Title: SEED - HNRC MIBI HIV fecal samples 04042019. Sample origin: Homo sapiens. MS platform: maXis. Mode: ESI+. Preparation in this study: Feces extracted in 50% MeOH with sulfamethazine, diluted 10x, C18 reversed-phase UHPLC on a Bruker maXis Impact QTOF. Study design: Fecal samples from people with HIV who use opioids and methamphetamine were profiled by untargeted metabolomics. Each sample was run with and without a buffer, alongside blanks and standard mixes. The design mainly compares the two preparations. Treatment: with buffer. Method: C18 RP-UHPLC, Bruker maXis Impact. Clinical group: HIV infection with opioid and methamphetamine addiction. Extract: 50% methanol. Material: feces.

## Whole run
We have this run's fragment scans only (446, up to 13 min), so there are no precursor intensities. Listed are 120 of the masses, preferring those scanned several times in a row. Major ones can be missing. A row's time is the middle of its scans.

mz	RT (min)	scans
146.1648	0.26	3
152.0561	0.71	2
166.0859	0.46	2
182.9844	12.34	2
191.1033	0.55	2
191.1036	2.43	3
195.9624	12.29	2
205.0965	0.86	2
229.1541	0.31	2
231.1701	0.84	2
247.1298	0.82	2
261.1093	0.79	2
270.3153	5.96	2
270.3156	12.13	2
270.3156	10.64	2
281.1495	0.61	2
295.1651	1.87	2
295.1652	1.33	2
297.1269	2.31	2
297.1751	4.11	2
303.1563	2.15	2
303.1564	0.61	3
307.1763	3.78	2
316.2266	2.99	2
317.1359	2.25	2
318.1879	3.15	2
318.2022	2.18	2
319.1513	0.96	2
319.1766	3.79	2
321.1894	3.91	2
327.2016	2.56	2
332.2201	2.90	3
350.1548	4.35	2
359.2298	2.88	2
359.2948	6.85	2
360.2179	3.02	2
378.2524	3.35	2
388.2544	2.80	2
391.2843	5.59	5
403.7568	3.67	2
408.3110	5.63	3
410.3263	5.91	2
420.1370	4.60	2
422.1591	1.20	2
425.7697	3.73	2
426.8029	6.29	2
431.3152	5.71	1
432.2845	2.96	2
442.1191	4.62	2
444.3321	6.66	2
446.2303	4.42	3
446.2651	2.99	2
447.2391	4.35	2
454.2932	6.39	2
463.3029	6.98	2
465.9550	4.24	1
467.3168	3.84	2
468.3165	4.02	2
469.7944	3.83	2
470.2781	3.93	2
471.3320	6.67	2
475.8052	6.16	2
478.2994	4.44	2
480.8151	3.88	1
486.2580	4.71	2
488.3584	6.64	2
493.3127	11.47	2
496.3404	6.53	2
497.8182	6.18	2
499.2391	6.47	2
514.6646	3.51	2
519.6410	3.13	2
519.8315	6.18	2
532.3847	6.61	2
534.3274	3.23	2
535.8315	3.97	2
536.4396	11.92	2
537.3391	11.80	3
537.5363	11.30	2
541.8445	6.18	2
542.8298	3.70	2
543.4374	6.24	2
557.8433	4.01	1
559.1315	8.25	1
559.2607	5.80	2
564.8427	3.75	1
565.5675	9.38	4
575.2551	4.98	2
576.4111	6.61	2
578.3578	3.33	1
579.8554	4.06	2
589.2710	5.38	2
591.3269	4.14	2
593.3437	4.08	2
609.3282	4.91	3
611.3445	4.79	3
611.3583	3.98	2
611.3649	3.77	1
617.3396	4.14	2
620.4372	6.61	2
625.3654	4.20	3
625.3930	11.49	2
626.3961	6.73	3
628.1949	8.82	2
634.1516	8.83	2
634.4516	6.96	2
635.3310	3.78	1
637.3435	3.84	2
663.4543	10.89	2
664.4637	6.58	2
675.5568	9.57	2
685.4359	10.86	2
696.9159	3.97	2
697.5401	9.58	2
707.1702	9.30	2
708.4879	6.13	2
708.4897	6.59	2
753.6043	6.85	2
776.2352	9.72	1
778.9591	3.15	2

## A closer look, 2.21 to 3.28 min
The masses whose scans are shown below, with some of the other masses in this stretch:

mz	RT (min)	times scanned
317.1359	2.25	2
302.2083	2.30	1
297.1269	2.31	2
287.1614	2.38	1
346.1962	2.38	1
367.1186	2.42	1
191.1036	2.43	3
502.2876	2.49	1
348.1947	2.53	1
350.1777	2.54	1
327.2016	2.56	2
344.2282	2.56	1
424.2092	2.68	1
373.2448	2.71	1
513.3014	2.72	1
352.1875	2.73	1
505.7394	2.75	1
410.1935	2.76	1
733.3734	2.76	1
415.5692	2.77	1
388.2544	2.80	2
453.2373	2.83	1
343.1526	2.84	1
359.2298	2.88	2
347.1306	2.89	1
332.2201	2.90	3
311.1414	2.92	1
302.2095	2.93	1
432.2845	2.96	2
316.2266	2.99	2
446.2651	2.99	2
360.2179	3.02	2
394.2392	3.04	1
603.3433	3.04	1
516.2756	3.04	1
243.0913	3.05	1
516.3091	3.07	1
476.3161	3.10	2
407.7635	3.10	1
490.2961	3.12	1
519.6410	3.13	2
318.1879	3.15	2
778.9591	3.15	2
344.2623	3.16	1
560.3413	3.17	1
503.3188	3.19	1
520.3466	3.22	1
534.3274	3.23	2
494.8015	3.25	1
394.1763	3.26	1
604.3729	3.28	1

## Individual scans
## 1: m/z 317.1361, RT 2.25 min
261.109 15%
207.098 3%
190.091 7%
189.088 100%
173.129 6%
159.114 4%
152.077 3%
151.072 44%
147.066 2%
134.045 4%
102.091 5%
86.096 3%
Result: Tentative formulas, best first: C16H22NaO5+ 0.12.

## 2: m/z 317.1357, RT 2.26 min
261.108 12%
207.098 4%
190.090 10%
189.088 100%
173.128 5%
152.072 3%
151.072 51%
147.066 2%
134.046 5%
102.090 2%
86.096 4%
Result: Unknown.

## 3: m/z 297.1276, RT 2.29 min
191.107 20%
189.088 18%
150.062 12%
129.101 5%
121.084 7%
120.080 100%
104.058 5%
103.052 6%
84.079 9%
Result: Tentatively H-Phe-Met-OH, CSCCC(NC(=O)C(N)Cc1ccccc1)C(=O)O or a related isomer (C14H20N2O3S, [M+H]+). Confidence 0.65. Class: Carboxylic acids and derivatives.
Annotated peaks: 191.107 = C12H15O2+ (loss of C2H6N2OS) | 129.101 = C6H13N2O+ (loss of C8H8O2S) | 120.080 = C8H10N+ (loss of C6H11NO3S) | 84.079 = C5H10N+

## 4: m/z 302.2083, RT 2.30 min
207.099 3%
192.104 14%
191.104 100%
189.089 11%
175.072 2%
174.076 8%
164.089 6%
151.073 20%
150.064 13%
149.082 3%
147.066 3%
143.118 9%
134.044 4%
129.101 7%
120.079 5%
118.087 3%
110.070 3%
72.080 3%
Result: Ion formula C14H28N3O4+; adduct and structure open. This scan alone may not settle the call.

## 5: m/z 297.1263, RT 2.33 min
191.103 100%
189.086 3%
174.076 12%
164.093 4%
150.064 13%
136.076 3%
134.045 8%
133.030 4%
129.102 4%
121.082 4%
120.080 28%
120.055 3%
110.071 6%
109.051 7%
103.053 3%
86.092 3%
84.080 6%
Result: Ion formula C14H21N2O3S+; adduct and structure open. This scan alone may not settle the call. Some main peaks are unassigned, so the spectrum may be mixed.

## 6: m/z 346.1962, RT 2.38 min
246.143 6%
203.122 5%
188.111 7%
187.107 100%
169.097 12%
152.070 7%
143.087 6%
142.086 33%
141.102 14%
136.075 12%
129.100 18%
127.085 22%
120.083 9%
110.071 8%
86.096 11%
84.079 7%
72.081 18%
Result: Tentatively Asp-Val-Leu, CC(C)CC(NC(=O)C(NC(=O)C(N)CC(=O)O)C(C)C)C(=O)O or a related isomer (C15H27N3O6, [M+H]+). Confidence 0.50. Class: Polypeptides.
Annotated peaks: 246.143 = C10H20N3O4+ (loss of C5H8O2) | 187.107 = C8H15N2O3+ (loss of C7H13NO3) | 169.097 = C8H13N2O2+ (loss of C7H15NO4) | 152.070 = C8H10NO2+ (loss of C7H18N2O4) | 142.086 = C7H12NO2+ | 141.102 = C7H13N2O+ | 136.075 = C8H10NO+ | 127.085 = C6H11N2O+ | 110.071 = C5H8N3+ | 86.096 = C5H12N+ | 72.081 = C4H10N+
Possible structures for C15H27N3O6 [M+H]+ (probability): Asp-Val-Leu, CC(C)CC(NC(=O)C(NC(=O)C(N)CC(=O)O)C(C)C)C(=O)O: 0.17 | Asp-Val-Ile, CCC(C)C(NC(=O)C(NC(=O)C(N)CC(=O)O)C(C)C)C(=O)O: 0.08 | not listed: 0.75

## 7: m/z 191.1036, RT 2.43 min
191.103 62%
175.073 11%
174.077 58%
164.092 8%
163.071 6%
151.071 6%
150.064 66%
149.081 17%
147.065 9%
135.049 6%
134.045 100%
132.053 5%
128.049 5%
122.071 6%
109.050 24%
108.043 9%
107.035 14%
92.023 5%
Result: Likely formula C8H10N6 ([M+H]+, ion C8H11N6+). Confidence 0.99.
Annotated peaks: 191.103 = precursor | 174.077 = C8H8N5+ (loss of NH3) | 164.092 = C7H10N5+ (loss of HCN) | 163.071 = C6H7N6+ (loss of C2H4) | 149.081 = C7H9N4+ (loss of CH2N2) | 147.065 = C7H7N4+ (loss of CH4N2) | 134.045 = C5H4N5+ (loss of C3H7N) | 122.071 = C6H8N3+ (loss of C2H3N3) | 109.050 = C4H5N4+ (loss of C4H6N2) | 107.035 = C4H3N4+ (loss of C4H8N2) | 92.023 = C4H2N3+ (loss of C4H9N3)
Possible structures for C8H10N6 [M+H]+ (probability): 6-N-cyclopropyl-7H-purine-2,6-diamine, Nc1nc(NC2CC2)c2[nH]cnc2n1: 0.47 | not listed: 0.53

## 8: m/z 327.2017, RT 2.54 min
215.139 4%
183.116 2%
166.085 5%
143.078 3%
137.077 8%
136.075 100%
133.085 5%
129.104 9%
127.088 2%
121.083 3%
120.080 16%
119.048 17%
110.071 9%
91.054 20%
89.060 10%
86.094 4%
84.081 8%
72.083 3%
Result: Low-mass fragments fit 120.080 C8H10N+, 91.054 C7H7+.

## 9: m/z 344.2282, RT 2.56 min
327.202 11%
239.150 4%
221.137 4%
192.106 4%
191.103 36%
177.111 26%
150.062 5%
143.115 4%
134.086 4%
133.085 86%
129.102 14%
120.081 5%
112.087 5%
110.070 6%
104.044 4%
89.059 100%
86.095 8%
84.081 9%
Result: heptaethylene glycol, OCCOCCOCCOCCOCCOCCOCCO; C14H30O8, [M+NH4]+. No standard was run. Confidence 0.91. Class: Organooxygen compounds.
Annotated peaks: 327.202 = C14H31O8+ (loss of NH3) | 177.111 = C8H17O4+ | 133.085 = C6H13O3+ | 89.059 = C4H9O2+
Possible structures for C14H30O8 [M+NH4]+ (probability): heptaethylene glycol, OCCOCCOCCOCCOCCOCCOCCO: 0.91 | not listed: 0.09

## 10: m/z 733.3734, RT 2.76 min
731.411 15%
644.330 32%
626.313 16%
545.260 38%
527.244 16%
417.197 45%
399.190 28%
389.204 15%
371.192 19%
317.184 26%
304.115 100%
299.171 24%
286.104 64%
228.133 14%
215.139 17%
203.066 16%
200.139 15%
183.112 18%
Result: Not annotated.

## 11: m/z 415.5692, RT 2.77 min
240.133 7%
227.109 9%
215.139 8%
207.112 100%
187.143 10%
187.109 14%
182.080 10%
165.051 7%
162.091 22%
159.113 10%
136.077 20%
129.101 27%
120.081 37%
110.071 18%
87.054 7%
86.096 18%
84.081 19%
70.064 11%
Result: Low-mass fragments fit 120.081 C8H10N+, 87.054 C3H7N2O+, 86.096 C5H12N+, 84.081 C5H10N+.

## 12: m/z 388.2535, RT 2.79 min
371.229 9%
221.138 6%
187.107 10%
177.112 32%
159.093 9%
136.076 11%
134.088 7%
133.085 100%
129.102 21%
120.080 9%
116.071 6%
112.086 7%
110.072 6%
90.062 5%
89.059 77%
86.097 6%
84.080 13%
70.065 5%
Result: [M+NH4]+ of C16H34O9, probably Octaethylene glycol, OCCOCCOCCOCCOCCOCCOCCOCCO. Confidence 0.83. Class: Organooxygen compounds.
Annotated peaks: 177.112 = C8H17O4+ | 133.085 = C6H13O3+ | 89.059 = C4H9O2+
Possible structures for C16H34O9 [M+NH4]+ (probability): Octaethylene glycol, OCCOCCOCCOCCOCCOCCOCCOCCO: 0.83 | not listed: 0.17

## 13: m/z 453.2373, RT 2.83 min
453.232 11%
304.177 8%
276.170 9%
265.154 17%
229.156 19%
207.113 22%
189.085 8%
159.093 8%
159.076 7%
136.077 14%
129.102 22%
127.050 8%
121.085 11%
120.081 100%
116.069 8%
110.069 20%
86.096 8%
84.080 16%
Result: Low-mass fragments fit 159.076 C6H11N2O3+, 129.102 C6H13N2O+, 127.050 C5H7N2O2+, 120.081 C8H10N+, 86.096 C5H12N+, 84.080 C5H10N+.

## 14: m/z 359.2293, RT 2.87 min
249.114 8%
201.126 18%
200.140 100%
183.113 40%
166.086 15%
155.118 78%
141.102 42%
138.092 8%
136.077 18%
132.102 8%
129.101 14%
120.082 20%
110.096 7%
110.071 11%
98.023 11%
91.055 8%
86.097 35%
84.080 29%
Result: Tentatively Asn-Ile-Leu, CCC(C)C(NC(=O)C(N)CC(N)=O)C(=O)NC(CC(C)C)C(=O)O or a related isomer (C16H30N4O5, [M+H]+). Confidence 0.52. Class: Polypeptides.
Annotated peaks: 201.126 = C14H17O+ | 183.113 = C9H15N2O2+ (loss of C7H16N2O3) | 166.086 = C9H12NO2+ (loss of C7H19N3O3) | 141.102 = C7H13N2O+ | 138.092 = C8H12NO+ | 129.101 = C6H13N2O+ | 110.096 = C7H12N+ | 110.071 = C5H8N3+ | 98.023 = C4H4NO2+ | 91.055 = C7H7+ | 84.080 = C5H10N+

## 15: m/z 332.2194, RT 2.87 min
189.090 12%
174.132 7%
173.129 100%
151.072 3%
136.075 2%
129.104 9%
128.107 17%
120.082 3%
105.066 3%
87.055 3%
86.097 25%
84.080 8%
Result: Ion formula C15H30N3O5+; adduct and structure open.

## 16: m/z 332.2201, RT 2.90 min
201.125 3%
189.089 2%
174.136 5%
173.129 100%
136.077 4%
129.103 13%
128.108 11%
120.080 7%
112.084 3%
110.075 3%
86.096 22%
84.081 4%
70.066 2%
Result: Low-mass fragments fit 120.080 C8H10N+, 86.096 C5H12N+.

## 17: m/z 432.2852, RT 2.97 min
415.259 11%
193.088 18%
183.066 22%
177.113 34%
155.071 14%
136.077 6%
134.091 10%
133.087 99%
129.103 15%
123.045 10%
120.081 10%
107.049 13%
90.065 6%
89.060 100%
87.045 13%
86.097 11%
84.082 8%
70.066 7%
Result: Low-mass fragments fit 120.081 C8H10N+, 107.049 C7H7O+, 70.066 C4H8N+.

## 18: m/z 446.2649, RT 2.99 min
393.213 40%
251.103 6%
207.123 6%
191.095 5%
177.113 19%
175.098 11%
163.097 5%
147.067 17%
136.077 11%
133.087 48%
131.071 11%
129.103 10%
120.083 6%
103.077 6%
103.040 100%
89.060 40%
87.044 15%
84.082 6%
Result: Low-mass fragments fit 89.060 C4H9O2+, 87.044 C4H7O2+.

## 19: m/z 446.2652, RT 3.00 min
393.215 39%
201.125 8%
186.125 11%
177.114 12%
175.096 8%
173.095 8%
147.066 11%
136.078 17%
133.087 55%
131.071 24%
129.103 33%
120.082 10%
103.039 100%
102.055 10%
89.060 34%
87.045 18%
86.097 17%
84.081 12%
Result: Low-mass fragments fit 102.055 C4H8NO2+, 89.060 C4H9O2+, 86.097 C5H12N+.

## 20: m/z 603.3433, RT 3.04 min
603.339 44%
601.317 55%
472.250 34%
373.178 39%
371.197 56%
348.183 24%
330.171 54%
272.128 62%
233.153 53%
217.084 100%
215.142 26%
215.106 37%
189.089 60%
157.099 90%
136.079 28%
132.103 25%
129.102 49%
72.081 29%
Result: Low-mass fragments fit 129.102 C6H13N2O+, 72.081 C4H10N+.

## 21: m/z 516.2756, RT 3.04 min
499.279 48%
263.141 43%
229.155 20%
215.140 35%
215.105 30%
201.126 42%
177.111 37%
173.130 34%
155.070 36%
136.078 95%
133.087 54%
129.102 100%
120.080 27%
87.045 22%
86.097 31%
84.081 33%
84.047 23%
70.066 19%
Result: Low-mass fragments fit 155.070 C8H11O3+, 129.102 C6H13N2O+, 120.080 C8H10N+, 84.081 C5H10N+.

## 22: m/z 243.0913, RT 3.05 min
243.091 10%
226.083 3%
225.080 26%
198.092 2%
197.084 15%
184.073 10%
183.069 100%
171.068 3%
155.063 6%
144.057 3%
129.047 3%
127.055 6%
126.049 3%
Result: Precursor loses H2O to 225.080, CH2O2 to 197.084, C2H4O2 to 183.069. Tentative formulas, best first: C9H15N4O2S+ 0.28.

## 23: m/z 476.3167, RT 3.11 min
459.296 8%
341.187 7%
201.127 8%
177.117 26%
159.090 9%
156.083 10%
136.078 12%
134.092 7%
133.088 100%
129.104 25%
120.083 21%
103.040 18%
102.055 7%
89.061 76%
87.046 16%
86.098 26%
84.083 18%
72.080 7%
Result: Low-mass fragments fit 102.055 C4H8NO2+, 72.080 C4H10N+.

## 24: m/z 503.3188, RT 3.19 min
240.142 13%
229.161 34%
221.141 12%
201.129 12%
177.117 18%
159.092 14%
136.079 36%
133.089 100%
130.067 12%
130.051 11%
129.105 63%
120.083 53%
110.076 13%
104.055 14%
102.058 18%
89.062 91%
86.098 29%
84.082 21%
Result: Not annotated.

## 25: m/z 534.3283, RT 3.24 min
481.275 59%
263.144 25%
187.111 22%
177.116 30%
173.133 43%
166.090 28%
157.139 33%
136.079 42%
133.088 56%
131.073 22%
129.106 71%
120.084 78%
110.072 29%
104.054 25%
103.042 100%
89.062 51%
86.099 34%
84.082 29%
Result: Low-mass fragments fit 173.133 C13H17+.

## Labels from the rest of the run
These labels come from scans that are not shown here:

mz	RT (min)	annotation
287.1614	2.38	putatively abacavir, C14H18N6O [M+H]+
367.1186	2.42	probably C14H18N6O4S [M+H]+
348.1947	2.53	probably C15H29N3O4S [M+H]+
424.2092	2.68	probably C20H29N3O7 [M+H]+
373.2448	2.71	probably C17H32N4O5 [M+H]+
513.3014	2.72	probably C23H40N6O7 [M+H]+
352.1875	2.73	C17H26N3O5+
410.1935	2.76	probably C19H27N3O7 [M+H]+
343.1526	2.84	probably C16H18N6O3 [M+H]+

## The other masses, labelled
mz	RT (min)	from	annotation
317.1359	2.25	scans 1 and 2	unknown
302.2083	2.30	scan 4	probably C14H28N3O4+
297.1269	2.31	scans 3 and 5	tentatively H-Phe-Met-OH or an isomer, C14H20N2O3S [M+H]+
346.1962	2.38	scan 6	tentatively Asp-Val-Leu or an isomer, C15H27N3O6 [M+H]+
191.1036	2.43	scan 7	probably C8H10N6 [M+H]+
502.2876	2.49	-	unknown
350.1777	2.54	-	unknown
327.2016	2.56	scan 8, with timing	probably [M+H]+ of the molecule that gives 344.2282 (heptaethylene glycol), usually a lab contaminant
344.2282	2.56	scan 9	heptaethylene glycol, C14H30O8 [M+NH4]+, usually a lab contaminant
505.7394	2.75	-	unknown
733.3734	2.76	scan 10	unknown
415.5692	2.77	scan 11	unknown
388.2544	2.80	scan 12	likely Octaethylene glycol, C16H34O9 [M+NH4]+, usually a lab contaminant
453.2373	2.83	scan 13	unknown
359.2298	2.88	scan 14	tentatively Asn-Ile-Leu or an isomer, C16H30N4O5 [M+H]+
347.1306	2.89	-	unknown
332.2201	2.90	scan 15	probably C15H30N3O5+
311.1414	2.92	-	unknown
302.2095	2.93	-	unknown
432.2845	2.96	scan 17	unknown
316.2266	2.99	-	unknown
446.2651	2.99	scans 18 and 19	unknown
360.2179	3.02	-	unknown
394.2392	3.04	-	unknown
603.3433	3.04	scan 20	unknown
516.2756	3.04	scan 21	unknown
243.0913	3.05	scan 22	unknown
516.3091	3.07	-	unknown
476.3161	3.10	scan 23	unknown
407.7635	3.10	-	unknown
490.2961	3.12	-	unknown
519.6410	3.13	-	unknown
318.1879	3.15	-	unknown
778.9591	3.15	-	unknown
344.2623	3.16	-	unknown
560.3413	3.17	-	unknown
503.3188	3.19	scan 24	unknown
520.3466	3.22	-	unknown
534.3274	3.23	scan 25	unknown
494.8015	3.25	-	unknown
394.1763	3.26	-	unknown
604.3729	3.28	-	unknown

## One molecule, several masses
- At 2.56 min, 2 masses probably come from one molecule, heptaethylene glycol (C14H30O8), usually a lab contaminant: 344.2282 [M+NH4]+ and 327.2016 [M+H]+.